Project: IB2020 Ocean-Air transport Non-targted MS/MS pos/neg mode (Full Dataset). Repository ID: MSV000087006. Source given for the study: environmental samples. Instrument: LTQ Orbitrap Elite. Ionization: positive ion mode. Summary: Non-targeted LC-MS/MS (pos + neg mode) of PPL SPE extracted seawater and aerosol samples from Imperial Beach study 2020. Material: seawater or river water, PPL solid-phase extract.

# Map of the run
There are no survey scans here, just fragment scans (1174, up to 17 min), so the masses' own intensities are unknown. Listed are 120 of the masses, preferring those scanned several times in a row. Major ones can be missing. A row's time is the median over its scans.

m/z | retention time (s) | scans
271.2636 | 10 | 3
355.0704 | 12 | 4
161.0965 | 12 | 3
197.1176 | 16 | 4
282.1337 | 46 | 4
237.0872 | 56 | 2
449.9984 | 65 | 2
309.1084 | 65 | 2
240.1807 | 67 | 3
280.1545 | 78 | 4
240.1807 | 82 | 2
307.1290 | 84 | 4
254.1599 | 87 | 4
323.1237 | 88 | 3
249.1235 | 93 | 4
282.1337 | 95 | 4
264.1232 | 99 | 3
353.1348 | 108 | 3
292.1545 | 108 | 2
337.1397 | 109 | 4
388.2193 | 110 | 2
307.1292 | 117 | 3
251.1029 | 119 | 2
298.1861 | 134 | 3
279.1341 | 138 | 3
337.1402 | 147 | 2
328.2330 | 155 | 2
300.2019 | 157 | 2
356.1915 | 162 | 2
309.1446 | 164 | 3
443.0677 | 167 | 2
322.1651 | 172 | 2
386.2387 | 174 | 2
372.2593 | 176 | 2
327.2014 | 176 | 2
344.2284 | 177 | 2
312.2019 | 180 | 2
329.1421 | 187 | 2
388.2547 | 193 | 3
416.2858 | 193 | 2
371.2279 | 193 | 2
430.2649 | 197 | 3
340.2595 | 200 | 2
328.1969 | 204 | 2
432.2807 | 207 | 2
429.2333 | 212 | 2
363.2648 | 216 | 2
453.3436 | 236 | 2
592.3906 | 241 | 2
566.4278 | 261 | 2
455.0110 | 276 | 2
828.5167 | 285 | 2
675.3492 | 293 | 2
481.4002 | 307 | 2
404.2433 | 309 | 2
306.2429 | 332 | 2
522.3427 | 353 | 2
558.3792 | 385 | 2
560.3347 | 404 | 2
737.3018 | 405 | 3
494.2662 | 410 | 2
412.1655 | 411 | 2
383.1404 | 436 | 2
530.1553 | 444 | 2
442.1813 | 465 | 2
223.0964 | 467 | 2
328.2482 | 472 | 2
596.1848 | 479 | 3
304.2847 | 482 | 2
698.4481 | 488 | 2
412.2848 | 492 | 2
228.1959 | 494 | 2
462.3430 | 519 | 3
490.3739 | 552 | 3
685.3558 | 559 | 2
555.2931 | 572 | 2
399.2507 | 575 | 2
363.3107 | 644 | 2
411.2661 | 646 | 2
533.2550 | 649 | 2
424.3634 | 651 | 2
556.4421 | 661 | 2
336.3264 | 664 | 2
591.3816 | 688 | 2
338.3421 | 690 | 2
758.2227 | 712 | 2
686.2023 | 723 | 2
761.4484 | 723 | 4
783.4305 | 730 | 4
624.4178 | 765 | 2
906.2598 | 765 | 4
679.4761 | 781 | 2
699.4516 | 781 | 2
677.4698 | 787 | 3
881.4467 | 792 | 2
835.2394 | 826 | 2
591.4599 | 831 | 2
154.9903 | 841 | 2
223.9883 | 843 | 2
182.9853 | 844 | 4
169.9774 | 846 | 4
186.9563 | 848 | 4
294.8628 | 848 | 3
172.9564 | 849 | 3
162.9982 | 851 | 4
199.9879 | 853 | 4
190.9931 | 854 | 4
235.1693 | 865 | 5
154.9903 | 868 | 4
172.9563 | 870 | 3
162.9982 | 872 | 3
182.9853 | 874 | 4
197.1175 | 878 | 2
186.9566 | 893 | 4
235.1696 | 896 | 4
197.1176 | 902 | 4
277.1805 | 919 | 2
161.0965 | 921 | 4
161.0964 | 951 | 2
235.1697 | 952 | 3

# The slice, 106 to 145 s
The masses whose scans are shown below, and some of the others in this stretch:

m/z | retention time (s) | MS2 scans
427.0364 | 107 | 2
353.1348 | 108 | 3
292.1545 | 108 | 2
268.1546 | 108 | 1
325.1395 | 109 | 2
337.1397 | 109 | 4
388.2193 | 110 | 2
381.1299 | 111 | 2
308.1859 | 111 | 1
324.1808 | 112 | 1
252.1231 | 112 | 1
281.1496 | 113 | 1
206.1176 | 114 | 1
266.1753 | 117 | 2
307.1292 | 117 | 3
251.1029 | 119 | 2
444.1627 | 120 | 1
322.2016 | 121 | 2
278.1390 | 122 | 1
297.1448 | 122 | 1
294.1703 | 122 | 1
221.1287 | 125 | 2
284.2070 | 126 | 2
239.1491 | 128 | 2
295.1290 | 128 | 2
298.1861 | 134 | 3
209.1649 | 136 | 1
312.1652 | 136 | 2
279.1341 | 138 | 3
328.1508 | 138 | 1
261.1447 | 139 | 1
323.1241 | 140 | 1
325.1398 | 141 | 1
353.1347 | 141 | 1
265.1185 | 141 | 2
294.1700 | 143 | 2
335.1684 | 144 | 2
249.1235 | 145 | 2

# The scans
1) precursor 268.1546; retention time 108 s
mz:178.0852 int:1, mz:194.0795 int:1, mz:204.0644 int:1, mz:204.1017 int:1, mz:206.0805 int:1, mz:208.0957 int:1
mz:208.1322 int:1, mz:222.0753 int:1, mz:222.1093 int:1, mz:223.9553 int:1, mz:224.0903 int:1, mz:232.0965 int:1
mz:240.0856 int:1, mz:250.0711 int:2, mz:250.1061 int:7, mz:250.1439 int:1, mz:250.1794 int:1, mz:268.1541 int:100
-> Ion formula C14H22NO4+; adduct and structure open. Another ion of the same compound would help confirm this.

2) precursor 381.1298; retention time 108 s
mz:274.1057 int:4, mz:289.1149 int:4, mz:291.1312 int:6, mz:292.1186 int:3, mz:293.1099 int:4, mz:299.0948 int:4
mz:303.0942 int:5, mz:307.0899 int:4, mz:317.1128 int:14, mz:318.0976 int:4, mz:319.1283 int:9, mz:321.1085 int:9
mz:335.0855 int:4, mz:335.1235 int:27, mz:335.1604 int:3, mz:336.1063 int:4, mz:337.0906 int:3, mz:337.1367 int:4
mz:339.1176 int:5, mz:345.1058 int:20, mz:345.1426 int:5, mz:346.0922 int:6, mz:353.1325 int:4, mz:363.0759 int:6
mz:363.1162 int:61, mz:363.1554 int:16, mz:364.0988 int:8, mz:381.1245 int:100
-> Likely metal adduct ion.

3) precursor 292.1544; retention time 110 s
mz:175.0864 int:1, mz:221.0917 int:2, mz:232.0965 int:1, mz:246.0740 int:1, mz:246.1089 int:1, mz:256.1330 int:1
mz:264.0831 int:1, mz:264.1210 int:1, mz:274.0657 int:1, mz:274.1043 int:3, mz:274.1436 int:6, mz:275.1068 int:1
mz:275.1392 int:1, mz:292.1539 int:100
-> Best ion formula, uncertain: C16H22NO4+.

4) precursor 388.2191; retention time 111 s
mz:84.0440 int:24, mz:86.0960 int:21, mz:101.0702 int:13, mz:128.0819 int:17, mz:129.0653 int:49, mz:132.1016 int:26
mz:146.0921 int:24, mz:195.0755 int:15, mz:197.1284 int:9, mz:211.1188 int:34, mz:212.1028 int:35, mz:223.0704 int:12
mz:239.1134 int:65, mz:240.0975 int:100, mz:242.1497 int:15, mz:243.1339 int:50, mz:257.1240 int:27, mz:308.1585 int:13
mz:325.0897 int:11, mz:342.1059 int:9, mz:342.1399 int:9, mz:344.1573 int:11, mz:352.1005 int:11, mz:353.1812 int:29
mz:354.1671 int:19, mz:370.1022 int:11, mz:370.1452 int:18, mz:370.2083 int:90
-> C16H30N5O6+; most likely C16H29N5O6 as [M+H]+. No structure assigned.
Assigned peaks: 370.2083 = C16H28N5O5+; 353.1812 = C16H25N4O5+; 257.1240 = C10H17N4O4+; 243.1339 = C11H19N2O4+; 242.1497 = C11H20N3O3+; 240.0975 = C10H14N3O4+; 239.1134 = C10H15N4O3+; 212.1028 = C9H14N3O3+; 211.1188 = C9H15N4O2+; 197.1284 = C10H17N2O2+; 195.0755 = C9H11N2O3+; 146.0921 = C5H12N3O2+; 132.1016 = C6H14NO2+; 129.0653 = C5H9N2O2+; 128.0819 = C5H10N3O+; 101.0702 = C4H9N2O+; 86.0960 = C5H12N+; 84.0440 = C4H6NO+
Chance of each structure for C16H29N5O6 [M+H]+: Gln-Gln-Leu, CC(C)CC(NC(=O)C(CCC(N)=O)NC(=O)C(N)CCC(N)=O)C(=O)O (0.28); Gln-Gln-Ile, CCC(C)C(NC(=O)C(CCC(N)=O)NC(=O)C(N)CCC(N)=O)C(=O)O (0.15); not listed (0.57)

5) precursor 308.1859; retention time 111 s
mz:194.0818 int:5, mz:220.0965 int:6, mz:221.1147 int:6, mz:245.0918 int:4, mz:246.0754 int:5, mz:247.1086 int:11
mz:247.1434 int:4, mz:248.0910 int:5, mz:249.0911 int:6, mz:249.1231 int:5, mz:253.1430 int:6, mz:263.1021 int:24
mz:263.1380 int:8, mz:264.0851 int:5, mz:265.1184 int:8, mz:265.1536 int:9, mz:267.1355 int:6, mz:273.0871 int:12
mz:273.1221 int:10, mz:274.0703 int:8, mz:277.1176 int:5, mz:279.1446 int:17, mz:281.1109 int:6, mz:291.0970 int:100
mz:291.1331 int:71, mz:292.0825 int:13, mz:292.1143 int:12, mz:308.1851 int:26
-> Likely metal adduct ion.

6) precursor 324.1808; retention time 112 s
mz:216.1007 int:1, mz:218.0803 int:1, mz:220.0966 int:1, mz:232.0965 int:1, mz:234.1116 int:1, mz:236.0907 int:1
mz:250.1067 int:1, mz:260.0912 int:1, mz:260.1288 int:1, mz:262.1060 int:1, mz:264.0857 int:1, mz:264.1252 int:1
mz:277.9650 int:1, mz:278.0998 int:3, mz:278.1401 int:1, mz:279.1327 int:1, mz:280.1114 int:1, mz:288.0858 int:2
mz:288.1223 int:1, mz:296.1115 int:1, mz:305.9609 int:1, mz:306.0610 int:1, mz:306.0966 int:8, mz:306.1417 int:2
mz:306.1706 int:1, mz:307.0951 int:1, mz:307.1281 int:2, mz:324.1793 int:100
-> Best ion formula, uncertain: C17H26NO5+. Another ion of the same compound would help confirm this.

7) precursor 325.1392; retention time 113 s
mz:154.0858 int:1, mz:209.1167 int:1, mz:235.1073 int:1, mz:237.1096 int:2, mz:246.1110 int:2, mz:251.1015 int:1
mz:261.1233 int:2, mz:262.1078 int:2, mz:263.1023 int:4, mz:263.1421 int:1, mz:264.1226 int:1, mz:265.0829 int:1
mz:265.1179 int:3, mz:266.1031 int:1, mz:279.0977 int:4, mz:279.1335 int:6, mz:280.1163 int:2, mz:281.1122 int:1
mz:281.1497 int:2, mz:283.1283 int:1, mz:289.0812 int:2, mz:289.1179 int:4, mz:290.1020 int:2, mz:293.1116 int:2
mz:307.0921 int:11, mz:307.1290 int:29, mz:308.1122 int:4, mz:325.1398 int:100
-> C15H21N2O6+; most likely C15H20N2O6 as [M+H]+. No structure assigned.

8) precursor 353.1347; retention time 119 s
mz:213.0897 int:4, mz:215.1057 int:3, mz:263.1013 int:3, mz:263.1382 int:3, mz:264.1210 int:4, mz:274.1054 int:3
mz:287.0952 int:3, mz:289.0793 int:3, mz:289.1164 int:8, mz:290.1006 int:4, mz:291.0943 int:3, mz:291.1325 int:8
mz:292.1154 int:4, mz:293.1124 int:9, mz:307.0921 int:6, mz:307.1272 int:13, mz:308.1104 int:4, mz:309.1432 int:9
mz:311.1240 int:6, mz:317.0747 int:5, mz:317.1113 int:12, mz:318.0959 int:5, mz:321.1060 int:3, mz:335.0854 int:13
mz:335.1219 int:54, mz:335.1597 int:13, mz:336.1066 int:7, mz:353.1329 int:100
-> Best ion formula, uncertain: C16H21N2O7+. The call may need more than this one scan.
Assigned peaks: 353.1329 = C16H21N2O7+ precursor; 336.1066 = C16H18NO7+; 335.1219 = C16H19N2O6+; 318.0959 = C16H16NO6+; 309.1432 = C15H21N2O5+; 307.1272 = C15H19N2O5+; 307.0921 = C14H15N2O6+; 293.1124 = C14H17N2O5+; 291.1325 = C15H19N2O4+; 290.1006 = C15H16NO5+; 263.1382 = C14H19N2O3+; 263.1013 = C13H15N2O4+; 215.1057 = C14H15O2+; 213.0897 = C14H13O2+

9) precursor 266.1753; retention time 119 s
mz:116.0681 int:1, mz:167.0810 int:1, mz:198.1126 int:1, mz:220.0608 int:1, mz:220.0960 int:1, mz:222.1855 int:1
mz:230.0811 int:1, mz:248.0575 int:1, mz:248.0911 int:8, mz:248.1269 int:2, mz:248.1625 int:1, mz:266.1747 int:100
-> Best ion formula, uncertain: C15H24NO3+. A better scan would help confirm this.

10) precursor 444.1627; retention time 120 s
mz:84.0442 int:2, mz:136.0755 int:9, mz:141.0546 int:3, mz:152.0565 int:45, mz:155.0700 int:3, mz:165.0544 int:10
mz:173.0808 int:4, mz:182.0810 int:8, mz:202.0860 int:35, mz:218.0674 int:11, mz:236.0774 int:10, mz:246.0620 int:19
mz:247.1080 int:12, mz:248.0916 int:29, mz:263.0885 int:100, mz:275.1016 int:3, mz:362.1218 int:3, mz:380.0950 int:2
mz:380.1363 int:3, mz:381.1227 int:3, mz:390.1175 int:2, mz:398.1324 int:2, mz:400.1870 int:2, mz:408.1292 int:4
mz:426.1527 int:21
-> C19H22N7O6+; most likely C19H21N7O6 as [M+H]+. No structure assigned. Class: Carboxylic acids and derivatives.
Assigned peaks: 263.0885 = C10H11N6O3+; 246.0620 = C10H8N5O3+; 236.0774 = C9H10N5O3+; 218.0674 = C9H8N5O2+; 202.0860 = C12H12NO2+; 182.0810 = C9H12NO3+; 165.0544 = C9H9O3+; 152.0565 = C5H6N5O+; 136.0755 = C8H10NO+

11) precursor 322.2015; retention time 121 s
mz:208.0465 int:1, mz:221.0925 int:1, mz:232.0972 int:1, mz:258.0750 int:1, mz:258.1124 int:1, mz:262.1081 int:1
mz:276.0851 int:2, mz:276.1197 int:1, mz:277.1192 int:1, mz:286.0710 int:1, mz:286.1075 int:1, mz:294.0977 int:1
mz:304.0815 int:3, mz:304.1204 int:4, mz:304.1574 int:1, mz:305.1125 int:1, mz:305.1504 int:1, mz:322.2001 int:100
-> Best ion formula, uncertain: C18H28NO4+. A better scan would help confirm this.

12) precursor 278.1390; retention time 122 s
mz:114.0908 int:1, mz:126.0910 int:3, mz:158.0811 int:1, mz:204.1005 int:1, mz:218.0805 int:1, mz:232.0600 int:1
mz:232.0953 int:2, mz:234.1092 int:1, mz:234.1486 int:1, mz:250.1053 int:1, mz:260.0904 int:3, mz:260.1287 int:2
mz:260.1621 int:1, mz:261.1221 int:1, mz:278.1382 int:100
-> Best ion formula, uncertain: C15H20NO4+.

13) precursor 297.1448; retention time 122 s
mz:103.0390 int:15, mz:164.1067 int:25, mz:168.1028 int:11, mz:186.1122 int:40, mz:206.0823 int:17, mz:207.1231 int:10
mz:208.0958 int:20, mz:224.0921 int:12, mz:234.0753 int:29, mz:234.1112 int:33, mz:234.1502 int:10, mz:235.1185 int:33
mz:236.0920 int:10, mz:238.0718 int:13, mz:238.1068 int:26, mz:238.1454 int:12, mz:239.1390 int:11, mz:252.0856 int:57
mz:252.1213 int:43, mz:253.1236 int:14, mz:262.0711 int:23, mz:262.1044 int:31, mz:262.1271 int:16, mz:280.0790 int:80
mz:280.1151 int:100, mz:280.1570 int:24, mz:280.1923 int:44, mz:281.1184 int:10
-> Ion formula C14H21N2O5+; adduct and structure open. A better scan would help confirm this.

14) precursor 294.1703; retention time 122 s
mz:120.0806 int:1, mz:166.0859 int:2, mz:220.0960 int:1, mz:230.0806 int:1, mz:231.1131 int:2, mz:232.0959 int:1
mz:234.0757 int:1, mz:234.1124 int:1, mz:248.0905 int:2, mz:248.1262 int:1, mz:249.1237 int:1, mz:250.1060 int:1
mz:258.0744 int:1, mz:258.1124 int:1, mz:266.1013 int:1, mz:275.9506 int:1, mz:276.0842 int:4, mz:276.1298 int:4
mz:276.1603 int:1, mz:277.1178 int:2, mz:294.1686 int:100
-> Best ion formula, uncertain: C16H24NO4+. A better scan would help confirm this.

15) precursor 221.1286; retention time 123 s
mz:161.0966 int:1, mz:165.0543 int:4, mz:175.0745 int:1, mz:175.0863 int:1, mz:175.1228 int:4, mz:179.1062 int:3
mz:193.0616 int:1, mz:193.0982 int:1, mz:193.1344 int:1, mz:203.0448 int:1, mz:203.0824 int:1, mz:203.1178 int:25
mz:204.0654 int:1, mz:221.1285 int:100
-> C12H17N2O2+; most likely C12H16N2O2 as [M+H]+. No structure assigned.
Assigned peaks: 221.1285 = C12H17N2O2+ precursor; 203.1178 = C12H15N2O+; 179.1062 = C11H15O2+; 175.1228 = C11H15N2+; 175.0863 = C10H11N2O+
Chance of each structure for C12H16N2O2 [M+H]+: 4-(5,6,7,8-tetrahydro-1,8-naphthyridin-2-yl)butanoic acid, O=C(O)CCCc1ccc2c(n1)NCCC2 (0.16); not listed (0.84)

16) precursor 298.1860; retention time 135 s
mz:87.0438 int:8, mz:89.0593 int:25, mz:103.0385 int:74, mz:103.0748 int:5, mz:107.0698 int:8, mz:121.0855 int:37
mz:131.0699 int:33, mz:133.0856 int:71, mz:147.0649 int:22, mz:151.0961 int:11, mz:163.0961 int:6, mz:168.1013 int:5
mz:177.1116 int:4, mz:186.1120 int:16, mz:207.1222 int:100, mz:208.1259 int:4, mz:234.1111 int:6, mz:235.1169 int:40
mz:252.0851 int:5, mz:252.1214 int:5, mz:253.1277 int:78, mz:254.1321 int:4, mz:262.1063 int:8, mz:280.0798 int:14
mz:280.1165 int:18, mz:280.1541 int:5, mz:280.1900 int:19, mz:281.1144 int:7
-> C12H28NO7+; most likely C12H24O7 as [M+NH4]+. No structure assigned.
Assigned peaks: 253.1277 = C10H21O7+; 235.1169 = C10H19O6+; 207.1222 = C9H19O5+; 186.1120 = C9H16NO3+; 177.1116 = C8H17O4+; 168.1013 = C9H14NO2+; 163.0961 = C7H15O4+; 151.0961 = C6H15O4+; 147.0649 = C6H11O4+; 133.0856 = C6H13O3+; 131.0699 = C6H11O3+; 121.0855 = C5H13O3+; 107.0698 = C4H11O3+; 103.0748 = C5H11O2+; 103.0385 = C4H7O3+; 89.0593 = C4H9O2+; 87.0438 = C4H7O2+
Chance of each structure for C12H24O7 [M+NH4]+: CCOC(=O)COCCOCCOCCOCCO (0.26); not listed (0.74)

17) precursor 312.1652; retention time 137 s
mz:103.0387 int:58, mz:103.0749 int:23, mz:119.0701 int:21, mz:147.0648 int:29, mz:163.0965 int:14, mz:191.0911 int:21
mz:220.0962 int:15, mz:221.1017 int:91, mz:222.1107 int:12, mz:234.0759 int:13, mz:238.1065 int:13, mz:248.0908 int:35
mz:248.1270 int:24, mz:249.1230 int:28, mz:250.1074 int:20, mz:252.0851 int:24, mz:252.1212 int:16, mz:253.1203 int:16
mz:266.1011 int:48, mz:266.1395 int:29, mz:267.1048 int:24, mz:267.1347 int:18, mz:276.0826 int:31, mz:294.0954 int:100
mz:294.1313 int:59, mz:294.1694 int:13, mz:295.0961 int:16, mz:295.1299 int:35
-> Best ion formula, uncertain: C12H26NO8+. A better scan would help confirm this.

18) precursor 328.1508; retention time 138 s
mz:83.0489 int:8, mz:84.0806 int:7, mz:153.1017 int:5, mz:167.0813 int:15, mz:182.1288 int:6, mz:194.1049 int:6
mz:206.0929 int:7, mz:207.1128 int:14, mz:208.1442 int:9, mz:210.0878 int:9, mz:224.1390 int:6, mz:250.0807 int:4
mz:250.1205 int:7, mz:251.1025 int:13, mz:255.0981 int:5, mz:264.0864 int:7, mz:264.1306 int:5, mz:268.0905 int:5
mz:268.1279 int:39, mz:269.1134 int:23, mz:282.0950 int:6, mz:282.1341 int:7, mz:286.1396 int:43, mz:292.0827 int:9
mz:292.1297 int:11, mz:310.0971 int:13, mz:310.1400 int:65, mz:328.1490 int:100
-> Best ion formula, uncertain: C14H22N3O6+.
Assigned peaks: 328.1490 = C14H22N3O6+ precursor; 286.1396 = C12H20N3O5+; 269.1134 = C12H17N2O5+; 268.1279 = C12H18N3O4+; 264.0864 = C13H14NO5+; 251.1025 = C12H15N2O4+; 250.0807 = C11H12N3O4+; 224.1390 = C11H18N3O2+; 210.0878 = C11H14O4+•; 208.1442 = C11H18N3O+; 207.1128 = C11H15N2O2+; 206.0929 = C12H14O3+•; 182.1288 = C9H16N3O+; 167.0813 = C8H11N2O2+; 153.1017 = C8H13N2O+; 84.0806 = C5H10N+; 83.0489 = C5H7O+

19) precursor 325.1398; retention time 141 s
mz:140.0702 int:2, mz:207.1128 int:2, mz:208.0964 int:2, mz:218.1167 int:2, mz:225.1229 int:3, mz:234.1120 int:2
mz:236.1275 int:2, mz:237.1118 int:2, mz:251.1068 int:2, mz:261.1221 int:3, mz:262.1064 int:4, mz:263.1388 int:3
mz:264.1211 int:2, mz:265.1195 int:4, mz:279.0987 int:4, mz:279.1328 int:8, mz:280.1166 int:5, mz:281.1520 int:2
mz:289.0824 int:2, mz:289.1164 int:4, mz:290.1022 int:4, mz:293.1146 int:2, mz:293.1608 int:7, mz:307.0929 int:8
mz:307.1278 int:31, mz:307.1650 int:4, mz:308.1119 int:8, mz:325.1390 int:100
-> C15H21N2O6+; most likely C15H20N2O6 as [M+H]+. No structure assigned.
Assigned peaks: 325.1390 = C15H21N2O6+ precursor; 308.1119 = C15H18NO6+; 307.1278 = C15H19N2O5+; 290.1022 = C15H16NO5+; 280.1166 = C14H18NO5+; 279.1328 = C14H19N2O4+; 263.1388 = C14H19N2O3+; 262.1064 = C14H16NO4+; 261.1221 = C14H17N2O3+; 237.1118 = C13H17O4+; 236.1275 = C13H18NO3+; 234.1120 = C13H16NO3+; 225.1229 = C11H17N2O3+; 218.1167 = C13H16NO2+; 208.0964 = C11H14NO3+; 207.1128 = C11H15N2O2+; 140.0702 = C7H10NO2+

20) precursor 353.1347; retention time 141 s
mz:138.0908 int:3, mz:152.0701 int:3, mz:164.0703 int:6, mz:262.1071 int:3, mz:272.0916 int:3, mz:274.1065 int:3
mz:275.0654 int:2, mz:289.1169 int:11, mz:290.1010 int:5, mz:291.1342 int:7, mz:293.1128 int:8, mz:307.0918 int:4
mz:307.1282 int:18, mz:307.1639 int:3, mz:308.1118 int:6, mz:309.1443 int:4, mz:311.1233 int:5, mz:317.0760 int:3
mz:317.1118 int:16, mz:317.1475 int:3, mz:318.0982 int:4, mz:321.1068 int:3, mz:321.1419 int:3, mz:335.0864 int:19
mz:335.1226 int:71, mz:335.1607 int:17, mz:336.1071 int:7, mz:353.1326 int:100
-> Ion formula C16H21N2O7+; adduct and structure open. A better scan would help confirm this.
Assigned peaks: 353.1326 = C16H21N2O7+ precursor; 336.1071 = C16H18NO7+; 335.1226 = C16H19N2O6+; 321.1068 = C15H17N2O6+; 317.1118 = C16H17N2O5+; 311.1233 = C14H19N2O6+; 309.1443 = C15H21N2O5+; 308.1118 = C15H18NO6+; 307.1282 = C15H19N2O5+; 307.0918 = C14H15N2O6+; 293.1128 = C14H17N2O5+; 290.1010 = C15H16NO5+; 289.1169 = C15H17N2O4+; 274.1065 = C15H16NO4+; 262.1071 = C14H16NO4+; 164.0703 = C9H10NO2+; 152.0701 = C8H10NO2+; 138.0908 = C8H12NO+

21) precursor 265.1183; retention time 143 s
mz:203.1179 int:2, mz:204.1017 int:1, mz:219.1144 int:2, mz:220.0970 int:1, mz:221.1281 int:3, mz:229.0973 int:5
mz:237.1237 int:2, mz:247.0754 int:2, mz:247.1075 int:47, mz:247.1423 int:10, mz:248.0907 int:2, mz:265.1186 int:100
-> C13H17N2O4+; most likely C13H16N2O4 as [M+H]+. No structure assigned.
Assigned peaks: 265.1186 = C13H17N2O4+ precursor; 248.0907 = C13H14NO4+; 247.1075 = C13H15N2O3+; 229.0973 = C13H13N2O2+; 221.1281 = C12H17N2O2+

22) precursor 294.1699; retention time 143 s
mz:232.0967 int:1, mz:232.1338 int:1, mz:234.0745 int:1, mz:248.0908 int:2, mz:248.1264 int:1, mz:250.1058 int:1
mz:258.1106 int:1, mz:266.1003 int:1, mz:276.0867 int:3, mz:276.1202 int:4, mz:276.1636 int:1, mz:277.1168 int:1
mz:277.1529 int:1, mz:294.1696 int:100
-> Likely metal adduct ion. A better scan would help confirm this.

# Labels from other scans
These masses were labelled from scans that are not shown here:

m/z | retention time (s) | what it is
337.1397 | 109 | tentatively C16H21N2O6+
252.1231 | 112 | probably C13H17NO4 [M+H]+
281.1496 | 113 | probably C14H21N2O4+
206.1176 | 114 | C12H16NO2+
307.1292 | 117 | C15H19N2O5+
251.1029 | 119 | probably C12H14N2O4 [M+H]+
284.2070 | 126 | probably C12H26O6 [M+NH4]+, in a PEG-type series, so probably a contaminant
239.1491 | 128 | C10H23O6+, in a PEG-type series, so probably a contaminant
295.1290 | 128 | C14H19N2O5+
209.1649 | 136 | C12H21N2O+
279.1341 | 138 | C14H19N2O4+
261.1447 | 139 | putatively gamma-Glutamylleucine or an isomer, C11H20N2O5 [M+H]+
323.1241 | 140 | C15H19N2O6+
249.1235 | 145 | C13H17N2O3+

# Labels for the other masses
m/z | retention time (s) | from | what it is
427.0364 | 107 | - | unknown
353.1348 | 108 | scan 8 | tentatively C16H21N2O7+
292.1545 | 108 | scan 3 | tentatively C16H22NO4+
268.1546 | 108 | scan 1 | probably C14H22NO4+
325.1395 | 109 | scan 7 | probably C15H20N2O6 [M+H]+
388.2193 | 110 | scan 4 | probably C16H29N5O6 [M+H]+
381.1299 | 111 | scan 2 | probably a metal adduct ion
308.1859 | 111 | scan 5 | probably a metal adduct ion
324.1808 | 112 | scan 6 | tentatively C17H26NO5+
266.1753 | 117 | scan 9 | tentatively C15H24NO3+
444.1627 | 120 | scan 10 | probably C19H21N7O6 [M+H]+
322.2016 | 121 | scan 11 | tentatively C18H28NO4+
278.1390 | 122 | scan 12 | tentatively C15H20NO4+
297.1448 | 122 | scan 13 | probably C14H21N2O5+
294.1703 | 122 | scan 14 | tentatively C16H24NO4+
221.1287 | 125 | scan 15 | probably C12H16N2O2 [M+H]+
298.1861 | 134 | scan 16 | probably C12H24O7 [M+NH4]+
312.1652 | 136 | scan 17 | tentatively C12H26NO8+
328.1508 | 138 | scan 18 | tentatively C14H22N3O6+
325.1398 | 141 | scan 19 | probably C15H20N2O6 [M+H]+
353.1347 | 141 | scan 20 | probably C16H21N2O7+
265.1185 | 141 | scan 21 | probably C13H16N2O4 [M+H]+
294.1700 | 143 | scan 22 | probably a metal adduct ion
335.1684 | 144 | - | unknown